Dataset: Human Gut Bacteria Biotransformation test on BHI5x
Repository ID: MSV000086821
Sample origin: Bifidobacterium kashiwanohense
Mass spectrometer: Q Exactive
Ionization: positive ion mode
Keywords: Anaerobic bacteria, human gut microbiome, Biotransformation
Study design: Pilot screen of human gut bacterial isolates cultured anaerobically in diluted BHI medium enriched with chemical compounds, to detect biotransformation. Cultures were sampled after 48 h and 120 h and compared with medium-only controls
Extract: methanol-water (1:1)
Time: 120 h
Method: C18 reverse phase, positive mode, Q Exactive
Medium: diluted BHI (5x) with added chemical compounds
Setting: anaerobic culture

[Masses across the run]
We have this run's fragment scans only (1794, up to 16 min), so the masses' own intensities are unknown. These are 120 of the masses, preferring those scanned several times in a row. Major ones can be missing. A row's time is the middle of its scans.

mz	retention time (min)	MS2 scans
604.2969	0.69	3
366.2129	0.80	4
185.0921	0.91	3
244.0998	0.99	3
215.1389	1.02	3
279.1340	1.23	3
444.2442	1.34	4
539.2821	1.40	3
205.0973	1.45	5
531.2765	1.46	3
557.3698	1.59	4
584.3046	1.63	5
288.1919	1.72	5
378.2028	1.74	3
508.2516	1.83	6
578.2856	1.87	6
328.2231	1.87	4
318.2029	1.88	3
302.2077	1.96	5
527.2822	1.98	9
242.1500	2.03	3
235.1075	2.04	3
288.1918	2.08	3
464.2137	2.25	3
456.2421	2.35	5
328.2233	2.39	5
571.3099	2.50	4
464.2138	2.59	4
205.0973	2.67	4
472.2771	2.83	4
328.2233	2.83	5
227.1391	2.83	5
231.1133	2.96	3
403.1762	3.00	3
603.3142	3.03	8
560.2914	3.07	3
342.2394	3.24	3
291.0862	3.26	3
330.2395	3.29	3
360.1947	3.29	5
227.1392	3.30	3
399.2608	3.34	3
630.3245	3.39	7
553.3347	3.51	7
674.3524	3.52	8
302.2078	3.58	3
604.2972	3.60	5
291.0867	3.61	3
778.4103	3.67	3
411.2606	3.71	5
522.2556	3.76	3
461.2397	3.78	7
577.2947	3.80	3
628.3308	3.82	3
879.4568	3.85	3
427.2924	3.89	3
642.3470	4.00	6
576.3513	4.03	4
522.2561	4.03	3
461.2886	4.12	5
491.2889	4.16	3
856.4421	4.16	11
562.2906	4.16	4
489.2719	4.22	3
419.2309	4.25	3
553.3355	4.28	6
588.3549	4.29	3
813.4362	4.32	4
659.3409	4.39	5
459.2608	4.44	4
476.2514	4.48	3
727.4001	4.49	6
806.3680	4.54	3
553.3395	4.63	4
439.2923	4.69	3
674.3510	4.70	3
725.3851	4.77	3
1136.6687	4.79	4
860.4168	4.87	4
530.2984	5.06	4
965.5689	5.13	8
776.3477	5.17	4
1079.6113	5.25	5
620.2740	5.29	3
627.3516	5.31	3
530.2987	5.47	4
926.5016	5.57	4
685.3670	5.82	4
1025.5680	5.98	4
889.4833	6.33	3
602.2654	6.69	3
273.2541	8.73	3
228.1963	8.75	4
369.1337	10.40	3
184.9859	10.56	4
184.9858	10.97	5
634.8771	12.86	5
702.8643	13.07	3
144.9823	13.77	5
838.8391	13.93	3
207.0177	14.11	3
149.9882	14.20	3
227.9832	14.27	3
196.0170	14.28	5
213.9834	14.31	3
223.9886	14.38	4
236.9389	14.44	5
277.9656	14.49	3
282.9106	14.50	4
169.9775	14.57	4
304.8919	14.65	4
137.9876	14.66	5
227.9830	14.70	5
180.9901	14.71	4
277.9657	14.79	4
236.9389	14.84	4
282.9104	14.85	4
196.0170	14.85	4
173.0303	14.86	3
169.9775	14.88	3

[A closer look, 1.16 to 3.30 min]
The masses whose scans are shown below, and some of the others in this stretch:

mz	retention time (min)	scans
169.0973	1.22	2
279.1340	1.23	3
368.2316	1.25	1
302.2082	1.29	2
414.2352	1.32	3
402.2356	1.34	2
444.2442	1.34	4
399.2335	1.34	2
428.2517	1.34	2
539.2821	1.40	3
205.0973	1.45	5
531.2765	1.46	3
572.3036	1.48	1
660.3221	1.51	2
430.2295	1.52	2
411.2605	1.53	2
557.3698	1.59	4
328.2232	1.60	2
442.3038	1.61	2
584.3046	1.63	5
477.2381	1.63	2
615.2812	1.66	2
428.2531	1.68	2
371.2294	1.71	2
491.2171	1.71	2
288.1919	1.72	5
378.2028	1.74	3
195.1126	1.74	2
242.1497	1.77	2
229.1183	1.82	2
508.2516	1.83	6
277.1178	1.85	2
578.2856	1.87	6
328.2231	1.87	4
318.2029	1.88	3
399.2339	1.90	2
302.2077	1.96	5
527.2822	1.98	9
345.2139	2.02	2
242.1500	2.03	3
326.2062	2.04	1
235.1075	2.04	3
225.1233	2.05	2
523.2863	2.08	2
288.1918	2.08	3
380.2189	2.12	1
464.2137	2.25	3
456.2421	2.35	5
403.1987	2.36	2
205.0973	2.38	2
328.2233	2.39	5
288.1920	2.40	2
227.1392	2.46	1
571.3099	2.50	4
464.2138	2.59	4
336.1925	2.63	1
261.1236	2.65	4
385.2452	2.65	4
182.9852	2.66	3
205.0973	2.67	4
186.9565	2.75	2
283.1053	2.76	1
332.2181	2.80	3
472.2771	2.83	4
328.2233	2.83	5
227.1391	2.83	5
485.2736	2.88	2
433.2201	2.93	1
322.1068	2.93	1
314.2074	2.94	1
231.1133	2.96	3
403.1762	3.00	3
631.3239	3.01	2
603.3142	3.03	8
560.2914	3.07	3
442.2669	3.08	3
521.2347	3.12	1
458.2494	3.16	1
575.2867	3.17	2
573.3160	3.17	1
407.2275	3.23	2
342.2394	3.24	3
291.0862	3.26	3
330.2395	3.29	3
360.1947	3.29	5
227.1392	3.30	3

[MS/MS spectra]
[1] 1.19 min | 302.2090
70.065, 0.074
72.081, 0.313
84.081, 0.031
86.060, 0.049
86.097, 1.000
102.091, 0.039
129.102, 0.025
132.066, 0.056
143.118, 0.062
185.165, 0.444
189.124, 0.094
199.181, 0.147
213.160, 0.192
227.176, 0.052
[M+H]+ of C14H27N3O4; a weak lead is Ile-Val-Ala, CCC(C)C(N)C(=O)NC(C(=O)NC(C)C(=O)O)C(C)C or something close to it.
Candidates for C14H27N3O4 [M+H]+, with the chance of each: Ile-Val-Ala, CCC(C)C(N)C(=O)NC(C(=O)NC(C)C(=O)O)C(C)C: 24%; Val-Ile-Ala, CCC(C)C(NC(=O)C(N)C(C)C)C(=O)NC(C)C(=O)O: 4%; Leu-Val-Ala, CC(C)CC(N)C(=O)NC(C(=O)NC(C)C(=O)O)C(C)C: 3%; none of these: 69%

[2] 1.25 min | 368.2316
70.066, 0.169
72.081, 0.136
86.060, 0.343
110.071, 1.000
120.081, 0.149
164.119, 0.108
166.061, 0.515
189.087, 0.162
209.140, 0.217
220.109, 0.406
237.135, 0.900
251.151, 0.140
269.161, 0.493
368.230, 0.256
[M+H]+ of C17H29N5O4; a weak lead is CC(C)CC(NC(=O)C(Cc1cnc[nH]1)NC(=O)C(N)C(C)C)C(=O)O or something close to it. Class: Polypeptides.
Candidates for C17H29N5O4 [M+H]+, with the chance of each: CCC(C)C(NC(=O)C(Cc1cnc[nH]1)NC(=O)C(N)C(C)C)C(=O)O: 12%; CC(C)CC(NC(=O)C(Cc1cnc[nH]1)NC(=O)C(N)C(C)C)C(=O)O: 12%; none of these: 76%

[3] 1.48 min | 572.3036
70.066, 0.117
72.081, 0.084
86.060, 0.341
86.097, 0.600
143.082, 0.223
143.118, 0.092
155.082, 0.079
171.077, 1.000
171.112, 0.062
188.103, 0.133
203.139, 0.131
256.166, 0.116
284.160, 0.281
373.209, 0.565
Tentative composition C24H42N7O9+. This ion alone may not settle the call.

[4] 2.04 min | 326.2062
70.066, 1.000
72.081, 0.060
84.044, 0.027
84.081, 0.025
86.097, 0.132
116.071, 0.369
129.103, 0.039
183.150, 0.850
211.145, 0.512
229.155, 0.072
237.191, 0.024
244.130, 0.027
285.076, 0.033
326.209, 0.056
[M+H]+ of C16H27N3O4; a weak lead is Pro-Ile-Pro, CCC(C)C(NC(=O)C1CCCN1)C(=O)N1CCCC1C(=O)O or something close to it.
Candidates for C16H27N3O4 [M+H]+, with the chance of each: Pro-Ile-Pro, CCC(C)C(NC(=O)C1CCCN1)C(=O)N1CCCC1C(=O)O: 39%; Pro-Leu-Pro, CC(C)CC(NC(=O)C1CCCN1)C(=O)N1CCCC1C(=O)O: 7%; Ile-Pro-Pro, CCC(C)C(N)C(=O)N1CCCC1C(=O)N1CCCC1C(=O)O: 4%; none of these: 50%

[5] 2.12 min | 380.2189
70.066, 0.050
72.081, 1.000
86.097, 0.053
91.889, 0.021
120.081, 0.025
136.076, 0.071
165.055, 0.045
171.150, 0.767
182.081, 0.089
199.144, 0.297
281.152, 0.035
Likely Val-Val-Tyr, CC(C)C(N)C(=O)NC(C(=O)NC(Cc1ccc(O)cc1)C(=O)O)C(C)C or a close isomer (C19H29N3O5, [M+H]+).

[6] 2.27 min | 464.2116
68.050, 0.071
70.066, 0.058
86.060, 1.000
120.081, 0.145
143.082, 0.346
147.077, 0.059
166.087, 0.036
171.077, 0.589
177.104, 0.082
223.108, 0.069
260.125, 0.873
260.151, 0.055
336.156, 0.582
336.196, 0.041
Low-mass fragments fit 171.077 C7H11N2O3+, 143.082 C6H11N2O2+, 120.081 C8H10N+, 86.060 C4H8NO+, 68.050 C4H6N+.

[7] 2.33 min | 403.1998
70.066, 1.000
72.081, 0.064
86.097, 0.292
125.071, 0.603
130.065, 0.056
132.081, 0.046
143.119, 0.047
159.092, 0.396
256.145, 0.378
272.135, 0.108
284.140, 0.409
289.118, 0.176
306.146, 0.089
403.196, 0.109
Likely CC(O)C(NC(=O)C(Cc1c[nH]c2ccccc12)NC(=O)C1CCCN1)C(=O)O or a close isomer (C20H26N4O5, [M+H]+). Class: Carboxylic acids and derivatives.

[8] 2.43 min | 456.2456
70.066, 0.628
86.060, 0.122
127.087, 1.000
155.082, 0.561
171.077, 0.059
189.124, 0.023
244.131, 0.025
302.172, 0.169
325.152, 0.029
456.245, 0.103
C20H34N5O7+; most likely C20H33N5O7 as [M+H]+. No structure assigned. Class: Polypeptides.
Candidates for C20H33N5O7 [M+H]+, with the chance of each: CC(C)CC(NC(=O)CNC(=O)C1CC(O)CN1C(=O)C1CCCN1C(=O)CN)C(=O)O (in silico): 9%; CCC(C)C(NC(=O)CNC(=O)C1CC(O)CN1C(=O)C1CCCN1C(=O)CN)C(=O)O (in silico): 4%; none of these: 87%

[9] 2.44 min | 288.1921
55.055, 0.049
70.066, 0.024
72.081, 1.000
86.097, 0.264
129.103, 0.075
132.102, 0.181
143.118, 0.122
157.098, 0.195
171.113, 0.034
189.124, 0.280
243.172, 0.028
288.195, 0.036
C13H26N3O4+; most likely C13H25N3O4 as [M+H]+. No structure assigned. Class: Polypeptides.
Candidates for C13H25N3O4 [M+H]+, with the chance of each: Val-Gly-Ile, CCC(C)C(NC(=O)CNC(=O)C(N)C(C)C)C(=O)O: 36%; Val-Gly-Leu, CC(C)CC(NC(=O)CNC(=O)C(N)C(C)C)C(=O)O: 9%; none of these: 55%

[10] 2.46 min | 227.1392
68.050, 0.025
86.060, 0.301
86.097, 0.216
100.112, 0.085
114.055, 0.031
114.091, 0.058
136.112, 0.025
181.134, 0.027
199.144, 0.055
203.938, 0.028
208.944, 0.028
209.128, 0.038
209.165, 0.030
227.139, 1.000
Level 3: C11H18N2O3 | [M+H]+ | cyclo(L-Leu-L-4-Hyp) or isomer | O=C1NC(CC(C)C)C(=O)N2CC(O)CC12

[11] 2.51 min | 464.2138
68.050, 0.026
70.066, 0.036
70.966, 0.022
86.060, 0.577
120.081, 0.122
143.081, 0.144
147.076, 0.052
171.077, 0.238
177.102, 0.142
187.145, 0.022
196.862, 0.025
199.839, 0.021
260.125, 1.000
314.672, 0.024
C21H30N5O7+; most likely C21H29N5O7 as [M+H]+. No structure assigned. Class: Carboxylic acids and derivatives.
Candidates for C21H29N5O7 [M+H]+, with the chance of each: CC(NC(=O)CNC(=O)C1CC(O)CN1C(=O)C(Cc1ccccc1)NC(=O)CN)C(=O)O (in silico): 22%; none of these: 78%

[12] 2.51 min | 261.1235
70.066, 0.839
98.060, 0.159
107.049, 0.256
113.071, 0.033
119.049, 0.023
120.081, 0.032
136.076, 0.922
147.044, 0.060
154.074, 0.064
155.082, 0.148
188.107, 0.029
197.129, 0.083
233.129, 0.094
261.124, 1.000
Putatively cyclo(tyrosyl-prolyl) (C14H16N2O3, [M+H]+): O=C1C(Cc2ccc(O)cc2)N=C(O)C2CCCN12 A positional isomer or stereoisomer could give the same spectrum.

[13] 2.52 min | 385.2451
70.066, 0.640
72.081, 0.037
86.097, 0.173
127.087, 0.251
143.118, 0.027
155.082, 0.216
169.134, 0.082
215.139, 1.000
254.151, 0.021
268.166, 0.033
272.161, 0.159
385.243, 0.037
C18H33N4O5+; most likely C18H32N4O5 as [M+H]+. No structure assigned.
Candidates for C18H32N4O5 [M+H]+, with the chance of each: CC(C)CC(N)C(=O)NCC(=O)N1CCCC1C(=O)NC(C(=O)O)C(C)C (in silico): 11%; CCC(C)C(N)C(=O)NCC(=O)N1CCCC1C(=O)NC(C(=O)O)C(C)C (in silico): 9%; none of these: 80%

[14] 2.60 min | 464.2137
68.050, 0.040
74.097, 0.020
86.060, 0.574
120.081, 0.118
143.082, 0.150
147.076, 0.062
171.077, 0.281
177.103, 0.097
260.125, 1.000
C21H30N5O7+; most likely C21H29N5O7 as [M+H]+. No structure assigned. Class: Carboxylic acids and derivatives.
Candidates for C21H29N5O7 [M+H]+, with the chance of each: CC(NC(=O)CNC(=O)C1CC(O)CN1C(=O)C(Cc1ccccc1)NC(=O)CN)C(=O)O (in silico): 22%; none of these: 78%

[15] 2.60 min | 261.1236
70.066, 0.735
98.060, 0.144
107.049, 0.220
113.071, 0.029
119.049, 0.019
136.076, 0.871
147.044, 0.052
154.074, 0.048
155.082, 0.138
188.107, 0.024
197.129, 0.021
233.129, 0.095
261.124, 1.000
C14H16N2O3, seen as [M+H]+. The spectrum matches cyclo(tyrosyl-prolyl), C1(O)=NC(Cc2ccc(O)cc2)C(=O)N2CCCC12 (MSI level 2).

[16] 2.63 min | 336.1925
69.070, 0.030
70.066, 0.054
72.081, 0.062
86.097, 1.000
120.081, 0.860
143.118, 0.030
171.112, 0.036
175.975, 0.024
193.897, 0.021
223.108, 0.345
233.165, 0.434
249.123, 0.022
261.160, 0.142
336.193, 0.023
Precursor loses C2H5NO2 to 261.160. [M+H]+ of C17H25N3O4; a weak lead is Leu-Phe-Gly, CC(C)CC(N)C(=O)NC(Cc1ccccc1)C(=O)NCC(=O)O or something close to it. Class: Polypeptides.
Candidates for C17H25N3O4 [M+H]+, with the chance of each: Leu-Phe-Gly, CC(C)CC(N)C(=O)NC(Cc1ccccc1)C(=O)NCC(=O)O: 38%; Ile-Phe-Gly, CCC(C)C(N)C(=O)NC(Cc1ccccc1)C(=O)NCC(=O)O: 7%; none of these: 55%

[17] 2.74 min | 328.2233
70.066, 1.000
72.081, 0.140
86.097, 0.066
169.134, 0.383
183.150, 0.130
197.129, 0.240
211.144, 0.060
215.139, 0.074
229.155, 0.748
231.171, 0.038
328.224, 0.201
[M+H]+ of C16H29N3O4; a weak lead is Diprotin B, CC(C)CC(NC(=O)C1CCCN1C(=O)C(N)C(C)C)C(=O)O or something close to it.
Candidates for C16H29N3O4 [M+H]+, with the chance of each: Diprotin B, CC(C)CC(NC(=O)C1CCCN1C(=O)C(N)C(C)C)C(=O)O: 30%; CCC(C)C(NC(=O)C1CCCN1C(=O)C(N)C(C)C)C(=O)O: 11%; none of these: 59%

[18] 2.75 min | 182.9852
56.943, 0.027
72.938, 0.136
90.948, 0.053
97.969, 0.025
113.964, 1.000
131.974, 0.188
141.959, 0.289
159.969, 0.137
Reads as inorganic or metal-containing ion.

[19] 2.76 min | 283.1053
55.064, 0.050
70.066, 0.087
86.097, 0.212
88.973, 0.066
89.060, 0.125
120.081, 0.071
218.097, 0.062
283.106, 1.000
Likely cyclo(tyrosyl-prolyl), O=C1NC(Cc2ccc(O)cc2)C(=O)N2CCCC12 or a close isomer (C14H16N2O3, [M+Na]+). This ion alone may not settle the call.

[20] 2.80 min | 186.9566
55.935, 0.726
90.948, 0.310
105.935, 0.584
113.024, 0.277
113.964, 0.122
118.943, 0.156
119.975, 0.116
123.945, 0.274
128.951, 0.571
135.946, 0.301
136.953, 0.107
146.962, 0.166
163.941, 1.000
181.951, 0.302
Reads as inorganic or metal-containing ion.

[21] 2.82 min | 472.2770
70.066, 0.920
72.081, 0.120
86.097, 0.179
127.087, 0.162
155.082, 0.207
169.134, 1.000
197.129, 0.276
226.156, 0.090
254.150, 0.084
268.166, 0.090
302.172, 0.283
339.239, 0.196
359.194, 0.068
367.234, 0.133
Tentative composition C21H38N5O7+. This spectrum alone may not be enough to confirm it.

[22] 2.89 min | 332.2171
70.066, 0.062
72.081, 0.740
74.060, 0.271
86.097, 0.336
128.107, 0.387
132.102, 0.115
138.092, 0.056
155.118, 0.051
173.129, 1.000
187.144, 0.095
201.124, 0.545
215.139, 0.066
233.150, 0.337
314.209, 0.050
C15H30N3O5+; most likely C15H29N3O5 as [M+H]+. No structure assigned. Class: Polypeptides.
Candidates for C15H29N3O5 [M+H]+, with the chance of each: Val-Thr-Leu, CC(C)CC(NC(=O)C(NC(=O)C(N)C(C)C)C(C)O)C(=O)O: 16%; Val-Thr-Ile, CCC(C)C(NC(=O)C(NC(=O)C(N)C(C)C)C(C)O)C(=O)O: 6%; none of these: 78%

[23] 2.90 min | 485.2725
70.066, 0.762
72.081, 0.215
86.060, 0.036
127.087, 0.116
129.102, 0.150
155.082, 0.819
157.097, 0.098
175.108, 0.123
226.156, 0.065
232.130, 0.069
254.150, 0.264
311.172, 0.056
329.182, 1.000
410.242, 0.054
Tentative composition C21H37N6O7+. This spectrum alone may not be enough to confirm it.

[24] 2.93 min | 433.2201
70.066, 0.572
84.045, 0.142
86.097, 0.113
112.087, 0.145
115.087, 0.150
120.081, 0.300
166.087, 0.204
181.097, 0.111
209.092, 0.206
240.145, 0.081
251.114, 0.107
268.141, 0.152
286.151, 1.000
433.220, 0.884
C20H29N6O5+; most likely C20H28N6O5 as [M+H]+. No structure assigned.
Candidates, with the chance of each: N=C(N)NCCCC(NC(=O)C1CCC(=O)N1)C(=O)NC(Cc1ccccc1)C(=O)O as [M+H]+ (in silico): 16%; Glu-Arg-Phe, NC(N)=NCCCC(NC(=O)C(N)CCC(=O)O)C(=O)NC(Cc1ccccc1)C(=O)O as [M+H-H2O]+: 5%; none of these: 79%

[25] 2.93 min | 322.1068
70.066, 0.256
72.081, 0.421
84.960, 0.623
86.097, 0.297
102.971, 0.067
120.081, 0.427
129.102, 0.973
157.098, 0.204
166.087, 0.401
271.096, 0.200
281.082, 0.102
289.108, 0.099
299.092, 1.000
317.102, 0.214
Low-mass fragments fit 129.102 C6H13N2O+, 120.081 C8H10N+, 86.097 C5H12N+, 72.081 C4H10N+, 70.066 C4H8N+.

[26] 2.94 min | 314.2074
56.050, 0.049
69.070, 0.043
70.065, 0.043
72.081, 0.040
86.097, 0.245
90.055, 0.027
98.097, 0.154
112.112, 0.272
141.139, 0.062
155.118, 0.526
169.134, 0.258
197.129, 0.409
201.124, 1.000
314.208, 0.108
C15H28N3O4+; most likely C15H27N3O4 as [M+H]+. No structure assigned. Class: Carboxylic acids and derivatives.

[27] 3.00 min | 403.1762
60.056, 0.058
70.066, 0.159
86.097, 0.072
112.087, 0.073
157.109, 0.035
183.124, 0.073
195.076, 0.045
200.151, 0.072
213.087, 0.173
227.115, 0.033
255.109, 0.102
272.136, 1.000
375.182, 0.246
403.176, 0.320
Precursor loses CO to 375.182. Tentative composition C15H27N6O5S+.
Candidates for C15H28N6O6S [M+H-H2O]+, with the chance of each: Arg-Asp-Met, CSCCC(NC(=O)C(CC(=O)O)NC(=O)C(N)CCCN=C(N)N)C(=O)O: 47%; none of these: 53%

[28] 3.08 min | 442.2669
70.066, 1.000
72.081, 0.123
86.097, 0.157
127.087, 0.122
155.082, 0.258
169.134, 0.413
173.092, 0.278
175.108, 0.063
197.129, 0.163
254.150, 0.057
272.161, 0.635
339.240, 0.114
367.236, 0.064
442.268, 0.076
[M+H]+ of C20H35N5O6; a weak lead is CCC(C)C(N)C(=O)N1CCCC1C(=O)NCC(=O)NC(C(=O)NCC(=O)O)C(C)C or something close to it.

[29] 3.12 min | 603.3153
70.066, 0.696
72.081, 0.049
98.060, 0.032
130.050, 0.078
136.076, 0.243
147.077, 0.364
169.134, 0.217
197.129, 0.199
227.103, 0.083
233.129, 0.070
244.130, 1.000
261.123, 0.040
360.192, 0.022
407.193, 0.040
Likely CC(C)C(N)C(=O)N1CCCC1C(=O)NC(Cc1ccc(O)cc1)C(=O)N1CCCC1C(=O)NC(CCC(N)=O)C(=O)O or a close isomer (C29H42N6O8, [M+H]+).

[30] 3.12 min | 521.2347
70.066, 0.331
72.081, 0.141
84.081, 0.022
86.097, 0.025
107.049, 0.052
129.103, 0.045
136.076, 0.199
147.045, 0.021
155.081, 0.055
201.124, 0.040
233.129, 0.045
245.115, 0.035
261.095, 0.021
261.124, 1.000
The ion at 261.124 would be the monomer if this is a proton-bound dimer. Low-mass fragments fit 155.081 C7H11N2O2+, 136.076 C8H10NO+, 107.049 C7H7O+, 72.081 C4H10N+, 70.066 C4H8N+. Tentative formulas, best first: C22H37N2O12+ 0.62.

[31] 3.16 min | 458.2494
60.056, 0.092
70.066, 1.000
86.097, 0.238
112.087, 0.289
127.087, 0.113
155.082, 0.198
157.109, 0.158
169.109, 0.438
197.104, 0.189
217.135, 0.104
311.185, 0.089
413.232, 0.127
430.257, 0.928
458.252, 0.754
Tentative composition C22H32N7O4+. Class: Carboxylic acids and derivatives.
Candidates for C22H31N7O4 [M+H]+, with the chance of each: N=C(N)NCCCC1NC(=O)CNC(=O)C2CCCN2C(=O)C(Cc2ccccc2)NC1=O (in silico): 8%; N=C(N)NCCCC1NC(=O)C(Cc2ccccc2)NC(=O)C2CCCN2C(=O)CNC1=O (in silico): 4%; none of these: 88%

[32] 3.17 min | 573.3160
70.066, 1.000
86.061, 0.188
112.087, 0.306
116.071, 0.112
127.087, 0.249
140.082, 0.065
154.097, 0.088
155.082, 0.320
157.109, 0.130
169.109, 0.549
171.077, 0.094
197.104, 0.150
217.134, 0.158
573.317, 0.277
[M+H]+ of C27H40N8O6; a weak lead is NC(N)=NCCCC(N)C(=O)NCC(=O)N1CCCC1C(=O)NC(Cc1ccccc1)C(=O)N1CCCC1C(=O)O or something close to it.
Candidates for C27H40N8O6 [M+H]+, with the chance of each: NC(N)=NCCCC(N)C(=O)NCC(=O)N1CCCC1C(=O)NC(Cc1ccccc1)C(=O)N1CCCC1C(=O)O: 42%; none of these: 58%

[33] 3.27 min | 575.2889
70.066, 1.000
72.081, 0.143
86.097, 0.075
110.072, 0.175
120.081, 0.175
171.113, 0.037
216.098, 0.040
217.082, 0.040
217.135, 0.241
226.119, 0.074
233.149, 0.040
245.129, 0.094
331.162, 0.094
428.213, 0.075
Low-mass fragments fit 120.081 C8H10N+, 110.072 C5H8N3+, 86.097 C5H12N+, 72.081 C4H10N+, 70.066 C4H8N+.

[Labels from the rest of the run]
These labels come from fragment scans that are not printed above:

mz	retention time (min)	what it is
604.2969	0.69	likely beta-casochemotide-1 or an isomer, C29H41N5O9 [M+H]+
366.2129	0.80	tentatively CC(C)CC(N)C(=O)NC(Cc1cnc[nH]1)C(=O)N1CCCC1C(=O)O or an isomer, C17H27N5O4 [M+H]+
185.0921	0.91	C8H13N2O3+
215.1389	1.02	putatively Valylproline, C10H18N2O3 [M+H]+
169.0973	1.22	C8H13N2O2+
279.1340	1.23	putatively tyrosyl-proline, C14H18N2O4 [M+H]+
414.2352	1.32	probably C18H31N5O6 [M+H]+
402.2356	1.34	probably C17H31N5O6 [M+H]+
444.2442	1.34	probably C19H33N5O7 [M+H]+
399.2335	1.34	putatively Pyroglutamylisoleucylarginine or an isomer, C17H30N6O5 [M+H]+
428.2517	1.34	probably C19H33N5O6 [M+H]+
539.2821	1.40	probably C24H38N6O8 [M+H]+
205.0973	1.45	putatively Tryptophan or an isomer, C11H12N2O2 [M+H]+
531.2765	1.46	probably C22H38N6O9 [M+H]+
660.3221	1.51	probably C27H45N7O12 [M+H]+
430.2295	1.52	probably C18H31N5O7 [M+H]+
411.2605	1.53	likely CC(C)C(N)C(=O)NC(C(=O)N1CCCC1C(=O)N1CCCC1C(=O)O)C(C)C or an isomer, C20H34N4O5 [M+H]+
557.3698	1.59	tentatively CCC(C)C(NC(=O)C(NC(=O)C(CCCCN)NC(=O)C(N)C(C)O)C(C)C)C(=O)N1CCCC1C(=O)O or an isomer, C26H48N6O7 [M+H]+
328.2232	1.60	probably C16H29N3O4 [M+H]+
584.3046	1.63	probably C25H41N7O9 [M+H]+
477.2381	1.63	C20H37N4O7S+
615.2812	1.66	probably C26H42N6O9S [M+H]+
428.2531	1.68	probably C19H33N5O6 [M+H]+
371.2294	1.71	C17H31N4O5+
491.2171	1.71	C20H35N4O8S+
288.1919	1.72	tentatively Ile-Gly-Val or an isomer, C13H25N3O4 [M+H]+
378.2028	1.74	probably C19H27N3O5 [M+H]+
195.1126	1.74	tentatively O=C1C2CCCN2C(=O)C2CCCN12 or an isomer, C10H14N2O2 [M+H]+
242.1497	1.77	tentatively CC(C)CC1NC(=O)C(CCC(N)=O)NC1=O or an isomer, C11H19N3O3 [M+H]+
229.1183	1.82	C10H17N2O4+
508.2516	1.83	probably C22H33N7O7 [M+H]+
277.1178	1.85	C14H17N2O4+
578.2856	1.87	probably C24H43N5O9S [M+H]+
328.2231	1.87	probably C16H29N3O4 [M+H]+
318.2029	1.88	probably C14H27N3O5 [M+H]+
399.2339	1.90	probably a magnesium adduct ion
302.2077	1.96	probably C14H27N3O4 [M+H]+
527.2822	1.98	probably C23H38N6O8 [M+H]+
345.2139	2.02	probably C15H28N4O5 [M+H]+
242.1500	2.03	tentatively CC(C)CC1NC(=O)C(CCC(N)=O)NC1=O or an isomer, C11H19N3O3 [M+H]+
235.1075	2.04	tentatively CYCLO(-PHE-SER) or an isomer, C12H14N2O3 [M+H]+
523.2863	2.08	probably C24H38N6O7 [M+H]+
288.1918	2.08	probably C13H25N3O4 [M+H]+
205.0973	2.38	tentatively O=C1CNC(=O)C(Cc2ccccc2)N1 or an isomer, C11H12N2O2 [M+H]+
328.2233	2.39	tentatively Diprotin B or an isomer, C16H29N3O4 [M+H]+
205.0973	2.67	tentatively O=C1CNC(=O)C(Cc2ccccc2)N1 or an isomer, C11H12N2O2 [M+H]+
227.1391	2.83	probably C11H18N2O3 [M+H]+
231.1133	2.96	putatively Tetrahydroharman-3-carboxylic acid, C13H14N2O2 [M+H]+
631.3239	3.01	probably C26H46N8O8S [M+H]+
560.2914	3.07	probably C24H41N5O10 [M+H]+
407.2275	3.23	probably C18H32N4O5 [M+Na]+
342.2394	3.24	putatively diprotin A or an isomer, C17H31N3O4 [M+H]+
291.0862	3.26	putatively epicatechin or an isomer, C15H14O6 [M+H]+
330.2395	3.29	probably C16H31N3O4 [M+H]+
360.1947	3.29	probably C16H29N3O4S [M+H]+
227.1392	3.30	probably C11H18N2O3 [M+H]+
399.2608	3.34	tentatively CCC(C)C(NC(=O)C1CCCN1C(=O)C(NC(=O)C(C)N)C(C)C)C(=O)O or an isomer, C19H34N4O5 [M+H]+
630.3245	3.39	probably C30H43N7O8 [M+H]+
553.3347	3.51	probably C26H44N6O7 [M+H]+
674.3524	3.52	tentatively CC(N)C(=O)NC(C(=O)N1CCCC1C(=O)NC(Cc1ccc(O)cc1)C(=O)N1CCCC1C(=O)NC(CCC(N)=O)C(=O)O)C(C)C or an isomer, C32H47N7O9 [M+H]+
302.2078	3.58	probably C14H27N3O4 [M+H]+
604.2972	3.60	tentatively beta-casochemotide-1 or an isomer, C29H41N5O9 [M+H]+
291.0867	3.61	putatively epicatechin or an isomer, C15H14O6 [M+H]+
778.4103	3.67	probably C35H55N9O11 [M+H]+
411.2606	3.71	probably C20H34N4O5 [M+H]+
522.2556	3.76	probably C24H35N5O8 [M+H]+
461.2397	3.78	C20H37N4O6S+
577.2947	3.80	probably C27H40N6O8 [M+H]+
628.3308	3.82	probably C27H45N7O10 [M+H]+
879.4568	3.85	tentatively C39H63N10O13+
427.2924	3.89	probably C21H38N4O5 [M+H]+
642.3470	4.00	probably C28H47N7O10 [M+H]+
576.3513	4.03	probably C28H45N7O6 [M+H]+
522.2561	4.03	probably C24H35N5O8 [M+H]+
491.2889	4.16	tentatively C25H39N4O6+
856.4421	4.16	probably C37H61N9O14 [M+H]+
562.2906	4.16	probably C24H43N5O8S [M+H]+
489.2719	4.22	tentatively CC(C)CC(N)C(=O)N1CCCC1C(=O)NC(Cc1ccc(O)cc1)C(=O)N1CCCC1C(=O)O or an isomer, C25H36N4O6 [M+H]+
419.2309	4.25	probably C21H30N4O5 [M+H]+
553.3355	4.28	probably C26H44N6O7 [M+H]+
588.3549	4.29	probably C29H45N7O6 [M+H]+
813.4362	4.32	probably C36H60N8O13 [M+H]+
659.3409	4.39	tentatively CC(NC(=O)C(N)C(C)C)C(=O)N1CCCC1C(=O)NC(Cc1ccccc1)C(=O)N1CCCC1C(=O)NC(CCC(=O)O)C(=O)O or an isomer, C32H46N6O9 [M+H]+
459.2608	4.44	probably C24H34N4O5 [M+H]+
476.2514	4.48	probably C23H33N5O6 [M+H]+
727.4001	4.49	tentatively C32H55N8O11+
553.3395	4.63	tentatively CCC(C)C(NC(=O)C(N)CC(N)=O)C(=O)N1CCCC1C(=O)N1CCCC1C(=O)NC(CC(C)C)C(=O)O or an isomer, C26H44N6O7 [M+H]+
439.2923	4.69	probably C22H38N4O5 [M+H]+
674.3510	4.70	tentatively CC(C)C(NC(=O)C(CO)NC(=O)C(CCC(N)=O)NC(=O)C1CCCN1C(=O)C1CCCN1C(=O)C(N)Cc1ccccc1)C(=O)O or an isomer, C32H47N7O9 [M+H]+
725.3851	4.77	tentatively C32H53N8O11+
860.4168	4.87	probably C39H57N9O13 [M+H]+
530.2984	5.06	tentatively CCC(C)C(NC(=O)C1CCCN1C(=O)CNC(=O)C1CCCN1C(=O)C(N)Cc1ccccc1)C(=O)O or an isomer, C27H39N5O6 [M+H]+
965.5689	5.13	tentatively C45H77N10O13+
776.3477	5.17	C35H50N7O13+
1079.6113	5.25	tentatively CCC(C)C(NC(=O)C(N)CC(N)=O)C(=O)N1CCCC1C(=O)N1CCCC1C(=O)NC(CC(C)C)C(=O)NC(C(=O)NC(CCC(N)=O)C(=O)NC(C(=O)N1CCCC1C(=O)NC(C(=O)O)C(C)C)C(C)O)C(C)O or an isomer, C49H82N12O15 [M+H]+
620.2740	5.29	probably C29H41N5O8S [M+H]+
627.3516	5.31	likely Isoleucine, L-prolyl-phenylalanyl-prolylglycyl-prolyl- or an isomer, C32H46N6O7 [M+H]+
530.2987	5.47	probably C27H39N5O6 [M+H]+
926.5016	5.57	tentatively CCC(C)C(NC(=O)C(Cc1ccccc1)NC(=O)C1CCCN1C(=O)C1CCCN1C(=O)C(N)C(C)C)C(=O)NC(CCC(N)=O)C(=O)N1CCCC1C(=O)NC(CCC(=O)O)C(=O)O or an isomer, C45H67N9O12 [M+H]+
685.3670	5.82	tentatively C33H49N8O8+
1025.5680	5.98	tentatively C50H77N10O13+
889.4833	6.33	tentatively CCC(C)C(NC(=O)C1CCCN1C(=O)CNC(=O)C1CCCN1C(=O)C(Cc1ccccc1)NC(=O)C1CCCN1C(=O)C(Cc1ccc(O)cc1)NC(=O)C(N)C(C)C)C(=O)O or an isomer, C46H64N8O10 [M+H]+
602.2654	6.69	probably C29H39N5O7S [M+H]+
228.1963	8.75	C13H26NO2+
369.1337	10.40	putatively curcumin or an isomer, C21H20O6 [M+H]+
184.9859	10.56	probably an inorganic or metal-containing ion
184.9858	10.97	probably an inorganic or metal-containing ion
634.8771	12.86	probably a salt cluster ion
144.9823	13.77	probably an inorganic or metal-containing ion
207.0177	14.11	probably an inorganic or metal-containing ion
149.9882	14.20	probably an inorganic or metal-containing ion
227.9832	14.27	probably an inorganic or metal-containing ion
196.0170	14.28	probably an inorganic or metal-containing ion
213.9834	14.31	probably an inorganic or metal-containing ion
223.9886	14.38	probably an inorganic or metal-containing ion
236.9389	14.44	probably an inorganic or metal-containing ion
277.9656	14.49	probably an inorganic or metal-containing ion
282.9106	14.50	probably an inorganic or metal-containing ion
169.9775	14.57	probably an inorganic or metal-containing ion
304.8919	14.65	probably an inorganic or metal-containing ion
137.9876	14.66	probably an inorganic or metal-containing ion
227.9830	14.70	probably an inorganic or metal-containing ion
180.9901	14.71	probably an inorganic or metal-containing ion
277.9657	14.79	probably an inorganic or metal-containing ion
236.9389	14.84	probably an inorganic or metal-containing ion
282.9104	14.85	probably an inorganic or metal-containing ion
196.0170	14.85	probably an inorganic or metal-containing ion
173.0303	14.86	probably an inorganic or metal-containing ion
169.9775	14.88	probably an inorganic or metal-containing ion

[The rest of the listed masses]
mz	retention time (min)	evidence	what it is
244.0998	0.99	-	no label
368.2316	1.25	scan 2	tentatively CC(C)CC(NC(=O)C(Cc1cnc[nH]1)NC(=O)C(N)C(C)C)C(=O)O or an isomer, C17H29N5O4 [M+H]+
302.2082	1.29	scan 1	tentatively Ile-Val-Ala or an isomer, C14H27N3O4 [M+H]+
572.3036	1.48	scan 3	tentatively C24H42N7O9+
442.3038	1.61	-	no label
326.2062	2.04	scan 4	tentatively Pro-Ile-Pro or an isomer, C16H27N3O4 [M+H]+
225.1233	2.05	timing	probably [M+H-NH3]+ of the molecule that gives 242.1500 (tentatively CC(C)CC1NC(=O)C(CCC(N)=O)NC1=O or an isomer)
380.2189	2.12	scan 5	likely Val-Val-Tyr or an isomer, C19H29N3O5 [M+H]+
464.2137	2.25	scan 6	no label
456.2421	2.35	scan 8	probably C20H33N5O7 [M+H]+
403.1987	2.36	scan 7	likely CC(O)C(NC(=O)C(Cc1c[nH]c2ccccc12)NC(=O)C1CCCN1)C(=O)O or an isomer, C20H26N4O5 [M+H]+
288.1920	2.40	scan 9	probably C13H25N3O4 [M+H]+
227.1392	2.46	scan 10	tentatively cyclo(L-Leu-L-4-Hyp) or an isomer, C11H18N2O3 [M+H]+
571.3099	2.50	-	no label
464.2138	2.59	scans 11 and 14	probably C21H29N5O7 [M+H]+
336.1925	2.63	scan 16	tentatively Leu-Phe-Gly or an isomer, C17H25N3O4 [M+H]+
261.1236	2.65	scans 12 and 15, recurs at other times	putatively cyclo(tyrosyl-prolyl), C14H16N2O3 [M+H]+ (perhaps background, or a peak's tail)
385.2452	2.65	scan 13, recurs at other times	probably C18H32N4O5 [M+H]+ (perhaps background, or a peak's tail)
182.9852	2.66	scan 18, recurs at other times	probably an inorganic or metal-containing ion (perhaps background, or a peak's tail)
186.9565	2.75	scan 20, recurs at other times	probably an inorganic or metal-containing ion (perhaps background, or a peak's tail)
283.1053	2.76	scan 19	likely cyclo(tyrosyl-prolyl) or an isomer, C14H16N2O3 [M+Na]+
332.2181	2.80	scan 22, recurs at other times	probably C15H29N3O5 [M+H]+ (perhaps background, or a peak's tail)
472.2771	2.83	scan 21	tentatively C21H38N5O7+
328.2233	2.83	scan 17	tentatively Diprotin B or an isomer, C16H29N3O4 [M+H]+
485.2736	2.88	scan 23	tentatively C21H37N6O7+
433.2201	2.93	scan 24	probably C20H28N6O5 [M+H]+
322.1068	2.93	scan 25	no label
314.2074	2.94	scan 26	probably C15H27N3O4 [M+H]+
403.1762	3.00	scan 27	tentatively C15H27N6O5S+
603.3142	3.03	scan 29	likely CC(C)C(N)C(=O)N1CCCC1C(=O)NC(Cc1ccc(O)cc1)C(=O)N1CCCC1C(=O)NC(CCC(N)=O)C(=O)O or an isomer, C29H42N6O8 [M+H]+
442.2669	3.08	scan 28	tentatively CCC(C)C(N)C(=O)N1CCCC1C(=O)NCC(=O)NC(C(=O)NCC(=O)O)C(C)C or an isomer, C20H35N5O6 [M+H]+
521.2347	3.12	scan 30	no label
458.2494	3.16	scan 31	tentatively C22H32N7O4+
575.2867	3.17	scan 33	no label
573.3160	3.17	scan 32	tentatively NC(N)=NCCCC(N)C(=O)NCC(=O)N1CCCC1C(=O)NC(Cc1ccccc1)C(=O)N1CCCC1C(=O)O or an isomer, C27H40N8O6 [M+H]+
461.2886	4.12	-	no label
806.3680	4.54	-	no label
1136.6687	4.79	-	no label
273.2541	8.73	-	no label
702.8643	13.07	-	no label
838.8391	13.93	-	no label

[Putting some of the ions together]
- At 2.03 min, 2 masses probably come from one molecule, tentatively CC(C)CC1NC(=O)C(CCC(N)=O)NC1=O or an isomer (C11H19N3O3): 242.1500 [M+H]+ and 225.1233 [M+H-NH3]+.